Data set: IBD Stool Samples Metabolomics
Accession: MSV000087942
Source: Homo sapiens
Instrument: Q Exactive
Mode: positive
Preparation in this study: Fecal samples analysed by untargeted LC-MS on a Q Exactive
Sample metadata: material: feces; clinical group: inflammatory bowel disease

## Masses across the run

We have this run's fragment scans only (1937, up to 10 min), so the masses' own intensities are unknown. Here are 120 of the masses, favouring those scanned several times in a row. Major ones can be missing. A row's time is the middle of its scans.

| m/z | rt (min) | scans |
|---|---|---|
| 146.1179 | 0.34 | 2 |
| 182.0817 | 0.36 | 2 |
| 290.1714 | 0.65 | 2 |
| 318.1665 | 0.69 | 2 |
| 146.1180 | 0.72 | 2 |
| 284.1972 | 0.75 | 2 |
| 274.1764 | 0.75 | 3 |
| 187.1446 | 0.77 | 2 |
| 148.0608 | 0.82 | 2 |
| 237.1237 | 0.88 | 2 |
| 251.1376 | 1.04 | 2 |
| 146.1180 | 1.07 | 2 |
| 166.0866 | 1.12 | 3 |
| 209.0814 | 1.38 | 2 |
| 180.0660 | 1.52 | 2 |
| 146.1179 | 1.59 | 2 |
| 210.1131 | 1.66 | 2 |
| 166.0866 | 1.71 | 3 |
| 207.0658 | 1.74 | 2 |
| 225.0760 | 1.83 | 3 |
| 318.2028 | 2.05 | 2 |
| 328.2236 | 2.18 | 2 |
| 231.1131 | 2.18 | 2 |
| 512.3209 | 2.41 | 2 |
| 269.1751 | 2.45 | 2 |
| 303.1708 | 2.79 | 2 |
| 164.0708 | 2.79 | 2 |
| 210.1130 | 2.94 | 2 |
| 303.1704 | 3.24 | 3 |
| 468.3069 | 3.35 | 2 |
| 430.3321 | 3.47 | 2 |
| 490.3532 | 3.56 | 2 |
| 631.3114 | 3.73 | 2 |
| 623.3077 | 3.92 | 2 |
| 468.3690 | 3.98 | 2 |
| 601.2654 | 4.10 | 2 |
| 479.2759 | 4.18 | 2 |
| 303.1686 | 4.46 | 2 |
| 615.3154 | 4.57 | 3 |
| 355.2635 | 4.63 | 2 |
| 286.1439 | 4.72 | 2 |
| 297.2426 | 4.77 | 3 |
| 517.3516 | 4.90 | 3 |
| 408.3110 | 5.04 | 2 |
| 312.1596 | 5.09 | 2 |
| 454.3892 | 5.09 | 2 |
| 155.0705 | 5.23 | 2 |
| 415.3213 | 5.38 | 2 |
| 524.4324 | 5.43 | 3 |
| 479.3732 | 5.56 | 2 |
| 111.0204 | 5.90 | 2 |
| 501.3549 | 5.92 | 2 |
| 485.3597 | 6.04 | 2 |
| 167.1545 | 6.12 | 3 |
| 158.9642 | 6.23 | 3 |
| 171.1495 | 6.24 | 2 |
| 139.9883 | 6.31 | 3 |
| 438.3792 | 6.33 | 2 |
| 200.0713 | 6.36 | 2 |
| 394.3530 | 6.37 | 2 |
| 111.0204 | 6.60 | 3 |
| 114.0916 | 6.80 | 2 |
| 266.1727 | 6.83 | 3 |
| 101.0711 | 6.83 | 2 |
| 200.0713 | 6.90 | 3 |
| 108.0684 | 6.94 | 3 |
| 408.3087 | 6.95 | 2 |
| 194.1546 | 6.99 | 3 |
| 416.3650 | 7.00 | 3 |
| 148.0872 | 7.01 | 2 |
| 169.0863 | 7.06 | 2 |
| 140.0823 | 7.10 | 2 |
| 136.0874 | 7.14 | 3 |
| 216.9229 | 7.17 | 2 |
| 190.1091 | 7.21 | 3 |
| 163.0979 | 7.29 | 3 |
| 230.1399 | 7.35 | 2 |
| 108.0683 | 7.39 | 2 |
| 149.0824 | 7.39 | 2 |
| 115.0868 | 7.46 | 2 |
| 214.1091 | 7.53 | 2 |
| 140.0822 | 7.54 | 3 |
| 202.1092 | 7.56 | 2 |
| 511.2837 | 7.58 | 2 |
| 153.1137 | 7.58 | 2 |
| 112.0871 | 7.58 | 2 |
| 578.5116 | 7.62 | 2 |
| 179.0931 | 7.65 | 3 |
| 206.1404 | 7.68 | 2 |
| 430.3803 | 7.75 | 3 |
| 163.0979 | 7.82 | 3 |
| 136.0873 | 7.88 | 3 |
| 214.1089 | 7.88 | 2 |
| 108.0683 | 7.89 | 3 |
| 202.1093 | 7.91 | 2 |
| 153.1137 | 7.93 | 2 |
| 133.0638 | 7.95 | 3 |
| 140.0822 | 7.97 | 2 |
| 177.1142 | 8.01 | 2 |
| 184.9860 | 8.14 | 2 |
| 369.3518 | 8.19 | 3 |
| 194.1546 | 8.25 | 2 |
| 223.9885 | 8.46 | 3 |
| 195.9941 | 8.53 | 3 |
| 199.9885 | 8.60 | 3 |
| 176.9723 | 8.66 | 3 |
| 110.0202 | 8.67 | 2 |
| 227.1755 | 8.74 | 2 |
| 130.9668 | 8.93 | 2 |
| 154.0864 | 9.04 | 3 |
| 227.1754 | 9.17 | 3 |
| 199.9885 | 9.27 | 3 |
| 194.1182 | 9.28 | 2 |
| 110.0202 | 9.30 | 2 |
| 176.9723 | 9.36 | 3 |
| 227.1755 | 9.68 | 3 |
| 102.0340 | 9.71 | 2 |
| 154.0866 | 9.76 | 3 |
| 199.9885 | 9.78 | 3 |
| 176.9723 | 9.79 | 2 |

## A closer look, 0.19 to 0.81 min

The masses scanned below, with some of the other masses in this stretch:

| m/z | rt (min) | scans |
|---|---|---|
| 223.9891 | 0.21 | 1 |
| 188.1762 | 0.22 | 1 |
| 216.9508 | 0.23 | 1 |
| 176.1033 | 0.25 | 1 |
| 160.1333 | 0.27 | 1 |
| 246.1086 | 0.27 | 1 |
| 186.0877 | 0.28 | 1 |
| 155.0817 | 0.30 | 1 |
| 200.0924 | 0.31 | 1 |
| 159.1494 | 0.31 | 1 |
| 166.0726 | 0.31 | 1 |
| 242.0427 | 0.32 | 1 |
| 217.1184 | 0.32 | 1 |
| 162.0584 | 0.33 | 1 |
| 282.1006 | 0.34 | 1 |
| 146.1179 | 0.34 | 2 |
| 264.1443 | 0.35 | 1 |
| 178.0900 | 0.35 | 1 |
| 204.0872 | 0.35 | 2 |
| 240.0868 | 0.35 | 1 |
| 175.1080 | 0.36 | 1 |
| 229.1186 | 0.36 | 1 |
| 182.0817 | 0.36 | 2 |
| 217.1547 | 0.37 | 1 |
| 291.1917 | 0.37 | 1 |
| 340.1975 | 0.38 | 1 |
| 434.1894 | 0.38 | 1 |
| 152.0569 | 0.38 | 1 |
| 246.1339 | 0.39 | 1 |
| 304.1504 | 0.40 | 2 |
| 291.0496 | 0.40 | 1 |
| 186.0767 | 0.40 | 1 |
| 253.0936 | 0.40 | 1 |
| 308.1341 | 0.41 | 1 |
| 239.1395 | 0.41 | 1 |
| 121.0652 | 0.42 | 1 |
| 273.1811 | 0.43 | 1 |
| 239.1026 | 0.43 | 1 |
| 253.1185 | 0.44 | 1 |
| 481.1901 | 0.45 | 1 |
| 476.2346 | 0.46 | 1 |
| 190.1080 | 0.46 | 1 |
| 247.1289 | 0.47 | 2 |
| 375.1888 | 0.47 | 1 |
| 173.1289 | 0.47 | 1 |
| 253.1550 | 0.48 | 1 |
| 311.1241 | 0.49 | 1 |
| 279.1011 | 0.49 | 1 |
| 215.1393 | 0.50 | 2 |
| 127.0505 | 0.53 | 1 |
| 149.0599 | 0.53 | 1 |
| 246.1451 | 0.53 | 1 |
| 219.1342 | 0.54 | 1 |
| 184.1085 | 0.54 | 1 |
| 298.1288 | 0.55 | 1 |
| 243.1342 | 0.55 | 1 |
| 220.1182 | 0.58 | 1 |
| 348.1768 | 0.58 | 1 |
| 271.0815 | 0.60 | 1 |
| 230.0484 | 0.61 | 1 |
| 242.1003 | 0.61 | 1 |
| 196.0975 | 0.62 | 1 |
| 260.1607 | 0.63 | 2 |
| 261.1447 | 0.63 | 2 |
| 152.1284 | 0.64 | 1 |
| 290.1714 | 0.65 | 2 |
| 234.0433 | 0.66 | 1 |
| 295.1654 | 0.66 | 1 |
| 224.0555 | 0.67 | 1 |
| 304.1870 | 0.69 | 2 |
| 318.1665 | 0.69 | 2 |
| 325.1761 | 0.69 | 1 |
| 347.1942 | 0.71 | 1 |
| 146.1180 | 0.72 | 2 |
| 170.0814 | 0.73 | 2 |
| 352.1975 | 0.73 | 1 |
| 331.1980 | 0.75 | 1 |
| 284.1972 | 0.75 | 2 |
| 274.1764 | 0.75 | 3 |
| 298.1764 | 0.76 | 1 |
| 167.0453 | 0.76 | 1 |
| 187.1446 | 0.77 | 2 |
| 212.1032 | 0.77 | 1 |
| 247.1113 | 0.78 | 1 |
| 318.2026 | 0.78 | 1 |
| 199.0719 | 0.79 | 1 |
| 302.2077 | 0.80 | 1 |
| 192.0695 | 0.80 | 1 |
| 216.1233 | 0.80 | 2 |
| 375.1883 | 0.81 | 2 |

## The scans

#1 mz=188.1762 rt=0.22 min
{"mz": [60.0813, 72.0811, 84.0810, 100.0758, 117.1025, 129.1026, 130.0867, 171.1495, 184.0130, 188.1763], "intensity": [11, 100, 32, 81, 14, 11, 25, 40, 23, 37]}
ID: [M+H]+, C9H21N3O, CC(=O)NCCCNCCCCN, N1-Acetylspermidine [level 2] No standard was run, so an isomer is possible.
Annotated peaks: 188.1763 precursor; 171.1495 C9H19N2O+ (loss of NH3); 129.1026 C6H13N2O+ (loss of C3H9N); 117.1025 C5H13N2O+ (loss of C4H9N); 100.0758 C5H10NO+ (loss of C4H12N2); 84.0810 C5H10N+; 72.0811 C4H10N+; 60.0813 C3H10N+

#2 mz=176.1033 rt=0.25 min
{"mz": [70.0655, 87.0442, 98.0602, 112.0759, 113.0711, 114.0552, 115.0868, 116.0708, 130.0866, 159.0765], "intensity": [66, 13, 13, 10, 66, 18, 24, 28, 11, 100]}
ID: Level 2: Citrulline | C6H13N3O3 | [M+H]+ | NC(=O)NCCCC(N)C(=O)O No standard was run, so an isomer is possible.
Annotated peaks: 159.0765 C6H11N2O3+ (loss of NH3); 116.0708 C5H10NO2+ (loss of CH4N2O); 115.0868 C5H11N2O+ (loss of CH3NO2); 114.0552 C5H8NO2+ (loss of CH6N2O); 113.0711 C5H9N2O+ (loss of CH5NO2); 70.0655 C4H8N+

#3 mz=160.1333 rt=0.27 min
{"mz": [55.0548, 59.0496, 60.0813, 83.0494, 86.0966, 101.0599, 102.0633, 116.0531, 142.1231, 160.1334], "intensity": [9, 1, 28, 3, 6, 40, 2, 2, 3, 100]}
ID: Ion formula C8H18NO2+; adduct and structure open.
Annotated peaks: 160.1334 precursor; 142.1231 C8H16NO+ (loss of H2O); 101.0599 C5H9O2+ (loss of C3H9N); 86.0966 C5H12N+ (loss of C3H6O2); 83.0494 C5H7O+; 60.0813 C3H10N+; 55.0548 C4H7+

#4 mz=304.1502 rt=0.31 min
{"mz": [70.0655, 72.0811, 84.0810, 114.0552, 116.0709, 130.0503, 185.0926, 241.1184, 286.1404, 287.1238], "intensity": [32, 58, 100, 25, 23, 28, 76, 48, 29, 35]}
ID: Ion C12H22N3O6+, likely [M+H]+ of C12H21N3O6; structure open.
Annotated peaks: 287.1238 C12H19N2O6+ (loss of NH3); 286.1404 C12H20N3O5+ (loss of H2O); 241.1184 C11H17N2O4+ (loss of CH5NO2); 185.0926 C8H13N2O3+; 130.0503 C5H8NO3+; 116.0709 C5H10NO2+; 114.0552 C5H8NO2+; 84.0810 C5H10N+; 72.0811 C4H10N+; 70.0655 C4H8N+

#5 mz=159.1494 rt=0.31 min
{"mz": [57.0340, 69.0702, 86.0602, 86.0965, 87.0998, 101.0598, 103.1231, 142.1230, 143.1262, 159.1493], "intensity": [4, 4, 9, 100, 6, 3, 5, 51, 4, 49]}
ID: Putatively C3:0 Cadaverine (C8H18N2O, [M+H]+): CCC(=O)NCCCCCN.
Annotated peaks: 159.1493 precursor; 142.1230 C8H16NO+ (loss of NH3); 103.1231 C5H15N2+ (loss of C3H4O); 86.0965 C5H12N+ (loss of C3H7NO); 86.0602 C4H8NO+ (loss of C4H11N); 69.0702 C5H9+ (loss of C3H10N2O); 57.0340 C3H5O+

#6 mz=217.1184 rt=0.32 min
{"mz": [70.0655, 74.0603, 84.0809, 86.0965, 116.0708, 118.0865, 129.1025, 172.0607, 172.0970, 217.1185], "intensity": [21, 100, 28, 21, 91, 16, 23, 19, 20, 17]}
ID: C9H16N2O4, [M+H]+: H-thr-pro-oh or an isomer (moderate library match). CC(O)C(N)C(=O)N1CCCC1C(=O)O.
Annotated peaks: 217.1185 precursor; 172.0970 C8H14NO3+ (loss of CH3NO); 172.0607 C7H10NO4+ (loss of C2H7N); 129.1025 C6H13N2O+ (loss of C3H4O3); 116.0708 C5H10NO2+; 86.0965 C5H12N+; 84.0809 C5H10N+; 74.0603 C3H8NO+; 70.0655 C4H8N+

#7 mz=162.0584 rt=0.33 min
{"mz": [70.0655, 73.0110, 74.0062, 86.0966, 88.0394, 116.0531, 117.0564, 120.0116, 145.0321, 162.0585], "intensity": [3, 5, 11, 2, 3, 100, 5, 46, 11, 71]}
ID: Tentatively S-allyl-L-cysteine, C=CCSCC(N)C(=O)O (C6H11NO2S, [M+H]+).
Candidates for C6H11NO2S [M+H]+, with the chance of each: S-allyl-L-cysteine, C=CCSCC(N)C(=O)O (0.58); 6-methylthiomorpholine-3-carboxylic acid, CC1CNC(C(=O)O)CS1 (0.05); 5-methylthiomorpholine-3-carboxylic acid, CC1CSCC(C(=O)O)N1 (0.03); other (0.34)
Annotated peaks: 162.0585 precursor; 145.0321 C6H9O2S+ (loss of NH3); 120.0116 C3H6NO2S+ (loss of C3H6); 116.0531 C5H10NS+ (loss of CH2O2); 74.0062 C2H4NS+ (loss of C4H8O2); 73.0110 C3H5S+ (loss of C3H7NO2)

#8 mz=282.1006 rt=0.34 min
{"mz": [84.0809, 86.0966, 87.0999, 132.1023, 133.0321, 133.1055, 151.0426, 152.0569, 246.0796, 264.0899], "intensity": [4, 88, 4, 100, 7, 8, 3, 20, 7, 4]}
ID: Ion C10H20NO6S+, likely [M+H]+ of C10H19NO6S; structure open. This scan alone may not settle the call.
Annotated peaks: 264.0899 C10H18NO5S+ (loss of H2O); 246.0796 C10H16NO4S+ (loss of 2 H2O); 133.0321 C5H9O2S+; 132.1023 C6H14NO2+; 86.0966 C5H12N+

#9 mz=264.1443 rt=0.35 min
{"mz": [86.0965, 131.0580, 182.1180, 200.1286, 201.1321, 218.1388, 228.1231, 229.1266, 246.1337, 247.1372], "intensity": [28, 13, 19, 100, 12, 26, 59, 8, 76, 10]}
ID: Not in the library, but it fragments like a known compound (CC(C)CC(NC(C=O)C(O)C(O)C(O)CO)C(=O)O) offset by -30.0106 = -CH2O. That gives C11H21NO6 ([M+H]+). Treat the relationship as a lead only.
Annotated peaks: 246.1337 C11H20NO5+ (loss of H2O); 228.1231 C11H18NO4+ (loss of 2 H2O); 218.1388 C10H20NO4+ (loss of CH2O2); 200.1286 C10H18NO3+ (loss of CH2O2 + H2O); 182.1180 C10H16NO2+; 86.0965 C5H12N+

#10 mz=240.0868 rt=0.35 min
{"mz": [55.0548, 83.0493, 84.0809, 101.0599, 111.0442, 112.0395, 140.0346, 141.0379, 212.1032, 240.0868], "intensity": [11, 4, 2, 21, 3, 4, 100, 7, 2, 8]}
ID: Ion C11H14NO5+, likely [M+H]+ of C11H13NO5; structure open. Likely class: Pyridines and derivatives.
Annotated peaks: 240.0868 precursor; 140.0346 C6H6NO3+; 101.0599 C5H9O2+; 55.0548 C4H7+

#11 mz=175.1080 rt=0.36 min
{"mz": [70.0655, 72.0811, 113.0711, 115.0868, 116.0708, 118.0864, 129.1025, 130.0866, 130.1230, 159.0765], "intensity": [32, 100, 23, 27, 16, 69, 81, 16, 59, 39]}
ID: [M+H]+ of C7H14N2O3. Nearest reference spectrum Gly-Val, CC(C)C(NC(=O)CN)C(=O)O; the fit is partial, so an isomer is as likely.
Annotated peaks: 159.0765 C6H11N2O3+ (loss of CH4); 130.0866 C6H12NO2+ (loss of CH3NO); 129.1025 C6H13N2O+ (loss of CH2O2); 118.0864 C5H12NO2+ (loss of C2H3NO); 116.0708 C5H10NO2+ (loss of C2H5NO); 115.0868 C5H11N2O+ (loss of C2H4O2); 113.0711 C5H9N2O+ (loss of C2H6O2); 72.0811 C4H10N+; 70.0655 C4H8N+

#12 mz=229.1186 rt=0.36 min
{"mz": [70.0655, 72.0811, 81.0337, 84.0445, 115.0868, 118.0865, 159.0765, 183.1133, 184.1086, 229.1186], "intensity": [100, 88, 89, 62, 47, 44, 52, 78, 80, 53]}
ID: Ion formula C10H17N2O4+; adduct and structure open.
Annotated peaks: 229.1186 precursor; 183.1133 C9H15N2O2+ (loss of CH2O2); 159.0765 C6H11N2O3+ (loss of C4H6O); 118.0865 C5H12NO2+; 115.0868 C5H11N2O+; 84.0445 C4H6NO+; 81.0337 C5H5O+; 72.0811 C4H10N+; 70.0655 C4H8N+

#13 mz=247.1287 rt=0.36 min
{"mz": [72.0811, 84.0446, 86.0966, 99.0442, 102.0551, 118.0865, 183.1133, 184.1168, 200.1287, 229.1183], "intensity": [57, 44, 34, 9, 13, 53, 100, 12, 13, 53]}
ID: Ion C10H19N2O5+, likely [M+H]+ of C10H18N2O5; structure open.
Candidates for C10H18N2O5 [M+H]+, with the chance of each: H-glu-val-oh, CC(C)C(NC(=O)C(N)CCC(=O)O)C(=O)O (0.49); gamma-glutamylvaline, CC(C)C(NC(=O)CCC(N)C(=O)O)C(=O)O (0.09); other (0.42)
Annotated peaks: 229.1183 C10H17N2O4+ (loss of H2O); 183.1133 C9H15N2O2+ (loss of CH2O2 + H2O); 118.0865 C5H12NO2+; 102.0551 C4H8NO2+; 99.0442 C5H7O2+; 86.0966 C5H12N+; 84.0446 C4H6NO+; 72.0811 C4H10N+

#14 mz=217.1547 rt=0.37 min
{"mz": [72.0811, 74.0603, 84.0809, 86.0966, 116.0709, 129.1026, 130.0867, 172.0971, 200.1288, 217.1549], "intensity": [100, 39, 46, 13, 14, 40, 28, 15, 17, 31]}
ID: Ion formula C10H21N2O3+; adduct and structure open.
Annotated peaks: 217.1549 precursor; 200.1288 C10H18NO3+ (loss of NH3); 172.0971 C8H14NO3+ (loss of C2H7N); 130.0867 C6H12NO2+ (loss of C4H9NO); 129.1026 C6H13N2O+ (loss of C4H8O2); 116.0709 C5H10NO2+; 86.0966 C5H12N+; 84.0809 C5H10N+; 74.0603 C3H8NO+; 72.0811 C4H10N+

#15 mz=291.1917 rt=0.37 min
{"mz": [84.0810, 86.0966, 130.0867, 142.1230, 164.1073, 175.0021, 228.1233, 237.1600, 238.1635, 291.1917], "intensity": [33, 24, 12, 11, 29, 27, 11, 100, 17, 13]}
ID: Ion formula C13H27N2O5+; adduct and structure open. Another ion of the same compound would help confirm this.
Annotated peaks: 291.1917 precursor; 237.1600 C13H21N2O2+ (loss of 3 H2O); 228.1233 C11H18NO4+; 164.1073 C10H14NO+; 142.1230 C8H16NO+; 130.0867 C6H12NO2+; 86.0966 C5H12N+; 84.0810 C5H10N+

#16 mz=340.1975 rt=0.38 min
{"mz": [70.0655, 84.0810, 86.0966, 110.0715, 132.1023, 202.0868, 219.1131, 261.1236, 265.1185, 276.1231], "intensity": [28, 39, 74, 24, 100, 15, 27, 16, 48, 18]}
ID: Small ions: 132.1023 C6H14NO2+, 110.0715 C5H8N3+, 86.0966 C5H12N+, 84.0810 C5H10N+, 70.0655 C4H8N+.

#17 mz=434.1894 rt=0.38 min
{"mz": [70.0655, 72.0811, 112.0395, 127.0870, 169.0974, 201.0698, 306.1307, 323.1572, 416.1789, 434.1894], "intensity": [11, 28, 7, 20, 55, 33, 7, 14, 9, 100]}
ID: Ion C17H32N5O4S2+, likely [M+H]+ of C17H31N5O4S2; structure open. Likely class: Carboxylic acids and derivatives.
Annotated peaks: 434.1894 precursor; 416.1789 C17H30N5O3S2+ (loss of H2O); 323.1572 C12H27N4O2S2+; 306.1307 C12H24N3O2S2+; 169.0974 C8H13N2O2+; 127.0870 C6H11N2O+; 112.0395 C5H6NO2+; 72.0811 C4H10N+; 70.0655 C4H8N+

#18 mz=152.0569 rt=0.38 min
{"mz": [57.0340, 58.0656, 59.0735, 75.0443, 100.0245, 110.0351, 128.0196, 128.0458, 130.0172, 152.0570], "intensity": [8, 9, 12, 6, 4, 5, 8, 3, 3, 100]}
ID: Ion formula C5H6N5O+; adduct and structure open.

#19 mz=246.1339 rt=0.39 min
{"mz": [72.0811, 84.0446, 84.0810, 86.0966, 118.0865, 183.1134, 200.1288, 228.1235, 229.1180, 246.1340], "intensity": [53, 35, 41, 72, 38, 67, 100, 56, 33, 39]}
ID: Elutes with scan 9, and together they fit one molecule, C11H21NO6, as [M+H]+ there and [M+H-H2O]+ here. The ion is then C11H20NO5+.
Annotated peaks: 246.1340 precursor; 228.1235 C11H18NO4+ (loss of H2O); 200.1288 C10H18NO3+ (loss of CH2O2); 118.0865 C5H12NO2+; 86.0966 C5H12N+; 84.0810 C5H10N+; 84.0446 C4H6NO+; 72.0811 C4H10N+

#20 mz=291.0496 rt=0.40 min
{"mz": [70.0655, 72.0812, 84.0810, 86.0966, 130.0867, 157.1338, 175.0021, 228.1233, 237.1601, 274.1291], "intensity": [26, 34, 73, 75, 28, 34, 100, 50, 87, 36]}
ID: Ion formula probably C10H12KN4O4+. This scan alone may not settle the call.

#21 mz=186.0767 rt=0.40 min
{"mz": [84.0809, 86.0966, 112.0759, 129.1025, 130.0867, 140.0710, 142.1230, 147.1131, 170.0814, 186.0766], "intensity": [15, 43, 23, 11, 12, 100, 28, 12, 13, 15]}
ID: Ion formula C8H12NO4+; adduct and structure open.
Annotated peaks: 186.0766 precursor; 140.0710 C7H10NO2+ (loss of CH2O2); 130.0867 C6H12NO2+ (loss of C2O2); 112.0759 C6H10NO+ (loss of C2H2O3); 86.0966 C5H12N+ (loss of C3O4); 84.0809 C5H10N+

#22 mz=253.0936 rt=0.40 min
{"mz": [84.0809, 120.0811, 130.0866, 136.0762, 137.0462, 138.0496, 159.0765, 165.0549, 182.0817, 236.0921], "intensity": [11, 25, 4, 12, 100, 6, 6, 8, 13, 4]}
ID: [M+H]+ of C10H12N4O4, probably Deoxyinosine, O=c1[nH]cnc2c1ncn2C1CC(O)C(CO)O1.
Candidates for C10H12N4O4 [M+H]+, with the chance of each: Deoxyinosine, O=c1[nH]cnc2c1ncn2C1CC(O)C(CO)O1 (0.74); other (0.26)
Annotated peaks: 182.0817 C9H12NO3+ (loss of CHN3O); 159.0765 C6H11N2O3+ (loss of C4H2N2O); 137.0462 C5H5N4O+; 136.0762 C8H10NO+; 120.0811 C8H10N+; 84.0809 C5H10N+

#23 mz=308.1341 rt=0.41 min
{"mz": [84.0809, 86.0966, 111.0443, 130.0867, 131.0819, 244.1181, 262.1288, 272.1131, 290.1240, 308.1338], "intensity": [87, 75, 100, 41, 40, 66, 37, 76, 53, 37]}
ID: Ion C12H22NO8+, likely [M+H]+ of C12H21NO8; structure open.
Annotated peaks: 308.1338 precursor; 290.1240 C12H20NO7+ (loss of H2O); 272.1131 C12H18NO6+ (loss of 2 H2O); 262.1288 C11H20NO6+ (loss of CH2O2); 244.1181 C11H18NO5+ (loss of CH2O2 + H2O); 130.0867 C6H12NO2+; 111.0443 C6H7O2+; 86.0966 C5H12N+; 84.0809 C5H10N+

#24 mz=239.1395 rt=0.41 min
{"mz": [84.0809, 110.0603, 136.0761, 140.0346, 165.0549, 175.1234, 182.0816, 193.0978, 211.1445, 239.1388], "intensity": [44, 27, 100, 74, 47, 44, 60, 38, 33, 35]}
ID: Ion formula probably C12H19N2O3+. This scan alone may not settle the call.
Annotated peaks: 239.1388 precursor; 211.1445 C11H19N2O2+ (loss of CO); 193.0978 C10H13N2O2+ (loss of C2H6O); 182.0816 C9H12NO3+ (loss of C3H7N); 175.1234 C11H15N2+ (loss of CH2O2 + H2O); 165.0549 C9H9O3+ (loss of C3H10N2); 140.0346 C6H6NO3+ (loss of C6H13N); 136.0761 C8H10NO+; 110.0603 C6H8NO+; 84.0809 C5H10N+

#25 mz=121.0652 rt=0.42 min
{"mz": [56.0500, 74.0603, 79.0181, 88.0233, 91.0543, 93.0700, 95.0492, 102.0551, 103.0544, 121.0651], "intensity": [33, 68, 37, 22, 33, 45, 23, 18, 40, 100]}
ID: Ion formula C8H9O+; adduct and structure open. May be an in-source fragment.
Annotated peaks: 121.0651 precursor; 103.0544 C8H7+ (loss of H2O); 95.0492 C6H7O+ (loss of C2H2); 93.0700 C7H9+ (loss of CO); 91.0543 C7H7+ (loss of CH2O); 79.0181 C5H3O+ (loss of C3H6)

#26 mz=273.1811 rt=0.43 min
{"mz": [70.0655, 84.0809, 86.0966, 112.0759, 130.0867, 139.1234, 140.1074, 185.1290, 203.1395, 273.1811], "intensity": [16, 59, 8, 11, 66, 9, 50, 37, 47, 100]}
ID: Ion C13H25N2O4+, likely [M+H]+ of C13H24N2O4; structure open.
Candidates for C13H24N2O4 [M+H]+, with the chance of each: CCCC(=O)NC(CCCCNC(=O)CC)C(=O)O (in silico) (0.10); CCCC(=O)NCCCCC(NC(=O)CC)C(=O)O (in silico) (0.05); other (0.85)
Annotated peaks: 273.1811 precursor; 203.1395 C9H19N2O3+ (loss of C4H6O); 185.1290 C9H17N2O2+ (loss of C4H8O2); 140.1074 C8H14NO+; 139.1234 C8H15N2+; 130.0867 C6H12NO2+; 112.0759 C6H10NO+; 86.0966 C5H12N+; 84.0809 C5H10N+; 70.0655 C4H8N+

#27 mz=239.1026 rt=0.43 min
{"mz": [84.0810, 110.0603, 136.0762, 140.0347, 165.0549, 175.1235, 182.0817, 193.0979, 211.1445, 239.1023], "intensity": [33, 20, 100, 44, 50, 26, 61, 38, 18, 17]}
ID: [M+H]+ of C11H14N2O4. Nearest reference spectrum Gly-Tyr, NCC(=O)NC(Cc1ccc(O)cc1)C(=O)O; the fit is partial, so an isomer is as likely.
Annotated peaks: 239.1023 precursor; 193.0979 C10H13N2O2+ (loss of CH2O2); 182.0817 C9H12NO3+ (loss of C2H3NO); 165.0549 C9H9O3+ (loss of C2H6N2O); 140.0347 C6H6NO3+ (loss of C5H9NO); 136.0762 C8H10NO+; 84.0810 C5H10N+

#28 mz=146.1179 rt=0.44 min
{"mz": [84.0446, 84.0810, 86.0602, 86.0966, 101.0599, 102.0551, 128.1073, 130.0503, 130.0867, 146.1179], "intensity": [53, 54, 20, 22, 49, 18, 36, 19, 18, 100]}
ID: Ion formula C7H16NO2+; adduct and structure open.
Annotated peaks: 146.1179 precursor; 130.0867 C6H12NO2+ (loss of CH4); 128.1073 C7H14NO+ (loss of H2O); 102.0551 C4H8NO2+ (loss of C3H8); 101.0599 C5H9O2+ (loss of C2H7N); 86.0966 C5H12N+ (loss of C2H4O2); 86.0602 C4H8NO+ (loss of C3H8O); 84.0810 C5H10N+ (loss of C2H6O2); 84.0446 C4H6NO+

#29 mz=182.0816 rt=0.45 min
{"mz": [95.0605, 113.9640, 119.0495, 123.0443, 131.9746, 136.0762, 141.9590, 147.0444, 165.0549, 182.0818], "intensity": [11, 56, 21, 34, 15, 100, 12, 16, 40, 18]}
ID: Ion formula C9H12NO3+; adduct and structure open. Likely class: Carboxylic acids and derivatives. May be an in-source fragment.
Annotated peaks: 182.0818 precursor; 165.0549 C9H9O3+ (loss of NH3); 147.0444 C9H7O2+ (loss of H2O + NH3); 136.0762 C8H10NO+ (loss of CH2O2); 123.0443 C7H7O2+ (loss of C2H5NO); 119.0495 C8H7O+ (loss of CH5NO2)

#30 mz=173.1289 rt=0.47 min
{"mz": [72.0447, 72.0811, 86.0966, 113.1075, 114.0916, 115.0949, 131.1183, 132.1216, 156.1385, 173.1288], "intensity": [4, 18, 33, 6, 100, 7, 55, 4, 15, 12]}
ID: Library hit: N-(4-acetamidobutyl)acetamide; C8H16N2O2; [M+H]+; CC(=O)NCCCCNC(C)=O. No standard was run, so an isomer is possible.
Annotated peaks: 173.1288 precursor; 131.1183 C6H15N2O+ (loss of C2H2O); 114.0916 C6H12NO+ (loss of C2H5NO); 113.1075 C6H13N2+ (loss of C2H4O2); 86.0966 C5H12N+ (loss of C3H5NO2); 72.0811 C4H10N+; 72.0447 C3H6NO+

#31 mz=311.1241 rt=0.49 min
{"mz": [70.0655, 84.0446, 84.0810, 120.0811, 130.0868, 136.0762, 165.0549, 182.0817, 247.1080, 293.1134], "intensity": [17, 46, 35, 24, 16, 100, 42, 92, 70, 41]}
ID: Level 3: C14H18N2O6 | [M+H]+ | alpha-Glutamyl-Tyrosine or isomer | NC(CCC(=O)O)C(=O)NC(Cc1ccc(O)cc1)C(=O)O.
Annotated peaks: 293.1134 C14H17N2O5+ (loss of H2O); 247.1080 C13H15N2O3+ (loss of CH2O2 + H2O); 182.0817 C9H12NO3+; 165.0549 C9H9O3+; 136.0762 C8H10NO+; 120.0811 C8H10N+; 84.0810 C5H10N+; 84.0446 C4H6NO+

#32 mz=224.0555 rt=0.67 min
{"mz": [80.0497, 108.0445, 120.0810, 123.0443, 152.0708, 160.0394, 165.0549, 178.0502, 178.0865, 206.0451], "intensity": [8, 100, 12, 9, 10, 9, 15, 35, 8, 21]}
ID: Ion C10H10NO5+, likely [M+H]+ of C10H9NO5; structure open.
Candidates for C10H9NO5 [M+H]+, with the chance of each: O=Cc1ccc2n1C(CC(=O)O)C(=O)OC2 (in silico) (0.09); O=C1C=CC(=NC(CC(=O)O)C(=O)O)C=C1 (in silico) (0.04); other (0.87)
Annotated peaks: 206.0451 C10H8NO4+ (loss of H2O); 178.0502 C9H8NO3+ (loss of CH2O2); 165.0549 C9H9O3+ (loss of CHNO2); 160.0394 C9H6NO2+ (loss of CH2O2 + H2O); 152.0708 C8H10NO2+ (loss of C2O3); 123.0443 C7H7O2+; 108.0445 C6H6NO+; 80.0497 C5H6N+

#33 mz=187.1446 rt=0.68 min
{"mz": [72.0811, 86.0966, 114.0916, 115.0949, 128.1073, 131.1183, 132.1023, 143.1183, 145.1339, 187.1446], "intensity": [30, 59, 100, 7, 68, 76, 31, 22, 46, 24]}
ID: Ion C9H19N2O2+, likely [M+H]+ of C9H18N2O2; structure open. Likely class: Carboxylic acids and derivatives.
Candidates for C9H18N2O2 [M+H]+, with the chance of each: N-(4-acetamidobutyl)propanamide, CCC(=O)NCCCCNC(C)=O (in silico) (0.23); other (0.77)
Annotated peaks: 187.1446 precursor; 145.1339 C7H17N2O+ (loss of C2H2O); 143.1183 C7H15N2O+ (loss of C2H4O); 132.1023 C6H14NO2+ (loss of C3H5N); 131.1183 C6H15N2O+ (loss of C3H4O); 128.1073 C7H14NO+ (loss of C2H5NO); 114.0916 C6H12NO+ (loss of C3H7NO); 86.0966 C5H12N+; 72.0811 C4H10N+

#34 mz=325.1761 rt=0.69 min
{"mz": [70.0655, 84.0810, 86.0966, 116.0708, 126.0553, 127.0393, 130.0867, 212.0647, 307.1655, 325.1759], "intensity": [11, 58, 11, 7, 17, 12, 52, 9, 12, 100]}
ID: Ion formula probably C16H25N2O5+.
Annotated peaks: 325.1759 precursor; 307.1655 C16H23N2O4+ (loss of H2O); 130.0867 C6H12NO2+; 127.0393 C6H7O3+; 126.0553 C6H8NO2+; 116.0708 C5H10NO2+; 86.0966 C5H12N+; 84.0810 C5H10N+; 70.0655 C4H8N+

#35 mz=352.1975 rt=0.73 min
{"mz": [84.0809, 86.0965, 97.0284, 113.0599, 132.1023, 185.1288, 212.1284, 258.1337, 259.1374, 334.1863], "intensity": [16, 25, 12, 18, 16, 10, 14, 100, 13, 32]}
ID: Ion C15H30NO8+, likely [M+H]+ of C15H29NO8; structure open. Likely class: Carboxylic acids and derivatives.
Annotated peaks: 334.1863 C15H28NO7+ (loss of H2O); 258.1337 C12H20NO5+; 132.1023 C6H14NO2+; 113.0599 C6H9O2+; 97.0284 C5H5O2+; 86.0965 C5H12N+; 84.0809 C5H10N+

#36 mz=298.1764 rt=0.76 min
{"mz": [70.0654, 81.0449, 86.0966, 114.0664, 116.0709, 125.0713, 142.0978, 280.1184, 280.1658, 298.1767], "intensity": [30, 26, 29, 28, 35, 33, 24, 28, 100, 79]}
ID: Ion C14H24N3O4+, likely [M+H]+ of C14H23N3O4; structure open. This scan alone may not settle the call.
Annotated peaks: 298.1767 precursor; 280.1658 C14H22N3O3+ (loss of H2O); 142.0978 C6H12N3O+; 125.0713 C6H9N2O+; 116.0709 C5H10NO2+; 114.0664 C4H8N3O+; 86.0966 C5H12N+; 81.0449 C4H5N2+; 70.0654 C4H8N+

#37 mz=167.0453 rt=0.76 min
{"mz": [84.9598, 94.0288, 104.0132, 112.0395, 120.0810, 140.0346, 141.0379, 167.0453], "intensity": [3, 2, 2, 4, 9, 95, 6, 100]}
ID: Ion formula C7H7N2O3+; adduct and structure open.
Annotated peaks: 167.0453 precursor; 140.0346 C6H6NO3+ (loss of HCN); 112.0395 C5H6NO2+ (loss of C2HNO)

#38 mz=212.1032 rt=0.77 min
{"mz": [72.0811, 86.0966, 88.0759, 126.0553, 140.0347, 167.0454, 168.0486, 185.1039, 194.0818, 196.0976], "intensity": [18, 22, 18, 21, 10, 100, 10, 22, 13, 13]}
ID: Ion formula probably C9H14N3O3+.
Annotated peaks: 167.0454 C7H7N2O3+ (loss of C2H7N); 140.0347 C6H6NO3+ (loss of C3H8N2); 126.0553 C6H8NO2+ (loss of C3H6N2O); 88.0759 C4H10NO+; 86.0966 C5H12N+; 72.0811 C4H10N+

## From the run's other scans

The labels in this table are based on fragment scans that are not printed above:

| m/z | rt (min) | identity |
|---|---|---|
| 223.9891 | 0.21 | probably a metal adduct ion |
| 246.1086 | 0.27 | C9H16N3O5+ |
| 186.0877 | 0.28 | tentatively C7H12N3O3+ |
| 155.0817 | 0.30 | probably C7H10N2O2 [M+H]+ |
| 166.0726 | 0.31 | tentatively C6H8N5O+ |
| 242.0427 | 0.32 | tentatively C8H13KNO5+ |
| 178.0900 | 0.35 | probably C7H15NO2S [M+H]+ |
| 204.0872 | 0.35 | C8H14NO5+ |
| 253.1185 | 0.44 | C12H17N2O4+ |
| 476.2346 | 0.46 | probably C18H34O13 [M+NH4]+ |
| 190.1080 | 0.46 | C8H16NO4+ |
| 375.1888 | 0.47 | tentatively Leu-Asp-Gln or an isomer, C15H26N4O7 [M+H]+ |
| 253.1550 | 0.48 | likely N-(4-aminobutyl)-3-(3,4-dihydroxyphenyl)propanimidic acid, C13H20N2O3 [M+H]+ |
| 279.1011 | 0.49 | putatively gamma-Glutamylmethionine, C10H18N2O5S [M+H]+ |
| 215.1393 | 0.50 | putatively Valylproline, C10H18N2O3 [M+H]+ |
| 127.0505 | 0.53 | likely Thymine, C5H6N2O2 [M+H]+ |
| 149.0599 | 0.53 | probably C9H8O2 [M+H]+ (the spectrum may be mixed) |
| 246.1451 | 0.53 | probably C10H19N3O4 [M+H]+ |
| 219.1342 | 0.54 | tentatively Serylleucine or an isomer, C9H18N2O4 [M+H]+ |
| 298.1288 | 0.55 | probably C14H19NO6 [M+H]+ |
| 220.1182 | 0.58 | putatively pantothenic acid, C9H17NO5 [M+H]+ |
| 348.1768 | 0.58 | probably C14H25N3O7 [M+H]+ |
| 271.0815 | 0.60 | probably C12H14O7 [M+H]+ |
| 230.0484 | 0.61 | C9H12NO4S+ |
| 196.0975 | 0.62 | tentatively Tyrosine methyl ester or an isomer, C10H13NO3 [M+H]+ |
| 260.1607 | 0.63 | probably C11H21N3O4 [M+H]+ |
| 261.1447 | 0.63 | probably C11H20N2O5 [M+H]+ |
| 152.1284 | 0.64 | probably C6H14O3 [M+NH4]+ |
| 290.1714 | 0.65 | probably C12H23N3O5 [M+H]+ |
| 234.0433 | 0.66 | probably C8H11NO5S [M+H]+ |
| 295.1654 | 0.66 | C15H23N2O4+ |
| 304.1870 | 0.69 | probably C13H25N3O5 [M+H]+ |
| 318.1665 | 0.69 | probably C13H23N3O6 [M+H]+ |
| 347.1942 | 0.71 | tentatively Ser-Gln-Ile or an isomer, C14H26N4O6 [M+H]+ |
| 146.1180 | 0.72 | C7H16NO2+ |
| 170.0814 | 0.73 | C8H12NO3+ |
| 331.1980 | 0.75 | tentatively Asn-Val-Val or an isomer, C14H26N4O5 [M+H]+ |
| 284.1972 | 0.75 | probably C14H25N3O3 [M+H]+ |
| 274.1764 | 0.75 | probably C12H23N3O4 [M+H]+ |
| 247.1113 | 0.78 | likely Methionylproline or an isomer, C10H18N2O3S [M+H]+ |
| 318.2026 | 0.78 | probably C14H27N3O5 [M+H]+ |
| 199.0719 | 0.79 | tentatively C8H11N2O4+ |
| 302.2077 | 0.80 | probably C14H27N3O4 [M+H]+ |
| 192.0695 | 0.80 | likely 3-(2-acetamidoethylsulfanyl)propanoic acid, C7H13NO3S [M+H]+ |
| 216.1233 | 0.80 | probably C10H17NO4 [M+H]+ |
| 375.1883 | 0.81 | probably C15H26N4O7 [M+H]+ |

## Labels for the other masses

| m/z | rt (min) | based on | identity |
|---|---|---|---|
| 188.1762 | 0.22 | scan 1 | putatively N1-Acetylspermidine, C9H21N3O [M+H]+ |
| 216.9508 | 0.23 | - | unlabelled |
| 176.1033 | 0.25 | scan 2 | putatively Citrulline, C6H13N3O3 [M+H]+ |
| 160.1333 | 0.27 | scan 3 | C8H18NO2+ |
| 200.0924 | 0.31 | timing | probably [M+H-NH3]+ of the molecule that gives 217.1184 (tentatively H-thr-pro-oh or an isomer) |
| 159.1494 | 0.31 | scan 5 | putatively C3:0 Cadaverine, C8H18N2O [M+H]+ |
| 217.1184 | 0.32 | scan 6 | tentatively H-thr-pro-oh or an isomer, C9H16N2O4 [M+H]+ |
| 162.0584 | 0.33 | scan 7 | tentatively S-allyl-L-cysteine, C6H11NO2S [M+H]+ |
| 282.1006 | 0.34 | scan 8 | probably C10H19NO6S [M+H]+ |
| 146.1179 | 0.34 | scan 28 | C7H16NO2+ |
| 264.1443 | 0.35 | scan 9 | probably C11H21NO6 [M+H]+ |
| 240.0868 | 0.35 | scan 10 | probably C11H13NO5 [M+H]+ |
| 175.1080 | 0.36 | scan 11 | tentatively Gly-Val or an isomer, C7H14N2O3 [M+H]+ |
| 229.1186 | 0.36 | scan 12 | C10H17N2O4+ |
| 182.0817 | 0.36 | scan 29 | C9H12NO3+ |
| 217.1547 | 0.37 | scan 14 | C10H21N2O3+ |
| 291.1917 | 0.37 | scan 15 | probably C13H27N2O5+ |
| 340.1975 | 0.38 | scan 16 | unlabelled |
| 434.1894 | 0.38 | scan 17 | probably C17H31N5O4S2 [M+H]+ |
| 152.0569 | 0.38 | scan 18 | probably C5H6N5O+ |
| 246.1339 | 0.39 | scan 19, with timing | probably [M+H-H2O]+ of the molecule that gives 264.1443 (C11H21NO6) |
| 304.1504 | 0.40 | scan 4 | probably C12H21N3O6 [M+H]+ |
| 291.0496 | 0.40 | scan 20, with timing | probably [M+K]+ of the molecule that gives 253.0936 (likely Deoxyinosine) |
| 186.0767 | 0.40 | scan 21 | C8H12NO4+ |
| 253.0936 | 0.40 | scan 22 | likely Deoxyinosine, C10H12N4O4 [M+H]+ |
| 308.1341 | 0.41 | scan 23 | probably C12H21NO8 [M+H]+ |
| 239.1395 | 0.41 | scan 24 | tentatively C12H19N2O3+ |
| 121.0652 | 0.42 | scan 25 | C8H9O+ |
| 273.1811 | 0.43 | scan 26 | probably C13H24N2O4 [M+H]+ |
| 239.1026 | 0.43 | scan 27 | tentatively Gly-Tyr or an isomer, C11H14N2O4 [M+H]+ |
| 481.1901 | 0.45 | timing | probably [M+Na]+ of the molecule that gives 476.2346 (C18H34O13) |
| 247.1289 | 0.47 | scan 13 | probably C10H18N2O5 [M+H]+ |
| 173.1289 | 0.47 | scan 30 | putatively N-(4-acetamidobutyl)acetamide, C8H16N2O2 [M+H]+ |
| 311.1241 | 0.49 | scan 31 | tentatively alpha-Glutamyl-Tyrosine or an isomer, C14H18N2O6 [M+H]+ |
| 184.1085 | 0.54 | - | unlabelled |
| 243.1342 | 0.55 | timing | probably [M+H-NH3]+ of the molecule that gives 260.1607 (C11H21N3O4) |
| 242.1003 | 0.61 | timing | probably [M+Na]+ of the molecule that gives 220.1182 (putatively pantothenic acid) |
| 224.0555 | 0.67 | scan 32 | probably C10H9NO5 [M+H]+ |
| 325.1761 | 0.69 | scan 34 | tentatively C16H25N2O5+ |
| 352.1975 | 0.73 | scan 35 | probably C15H29NO8 [M+H]+ |
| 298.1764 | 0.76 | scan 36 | probably C14H23N3O4 [M+H]+ |
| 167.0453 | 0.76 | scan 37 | C7H7N2O3+ |
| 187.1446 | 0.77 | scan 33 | probably C9H18N2O2 [M+H]+ |
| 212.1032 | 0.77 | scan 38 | tentatively C9H14N3O3+ |

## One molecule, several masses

- At 0.32 min, 2 masses probably come from one molecule, tentatively H-thr-pro-oh or an isomer (C9H16N2O4): 217.1184 [M+H]+ and 200.0924 [M+H-NH3]+.
- At 0.35 min, 2 masses probably come from one molecule, C11H21NO6: 264.1443 [M+H]+ and 246.1339 [M+H-H2O]+.
- At 0.40 min, 2 masses probably come from one molecule, likely Deoxyinosine (C10H12N4O4): 253.0936 [M+H]+ and 291.0496 [M+K]+.
- At 0.46 min, 2 masses probably come from one molecule, C18H34O13: 476.2346 [M+NH4]+ and 481.1901 [M+Na]+.
- At 0.58 min, 2 masses probably come from one molecule, putatively pantothenic acid (C9H17NO5): 220.1182 [M+H]+ and 242.1003 [M+Na]+.
- At 0.63 min, 2 masses probably come from one molecule, C11H21N3O4: 260.1607 [M+H]+ and 243.1342 [M+H-NH3]+.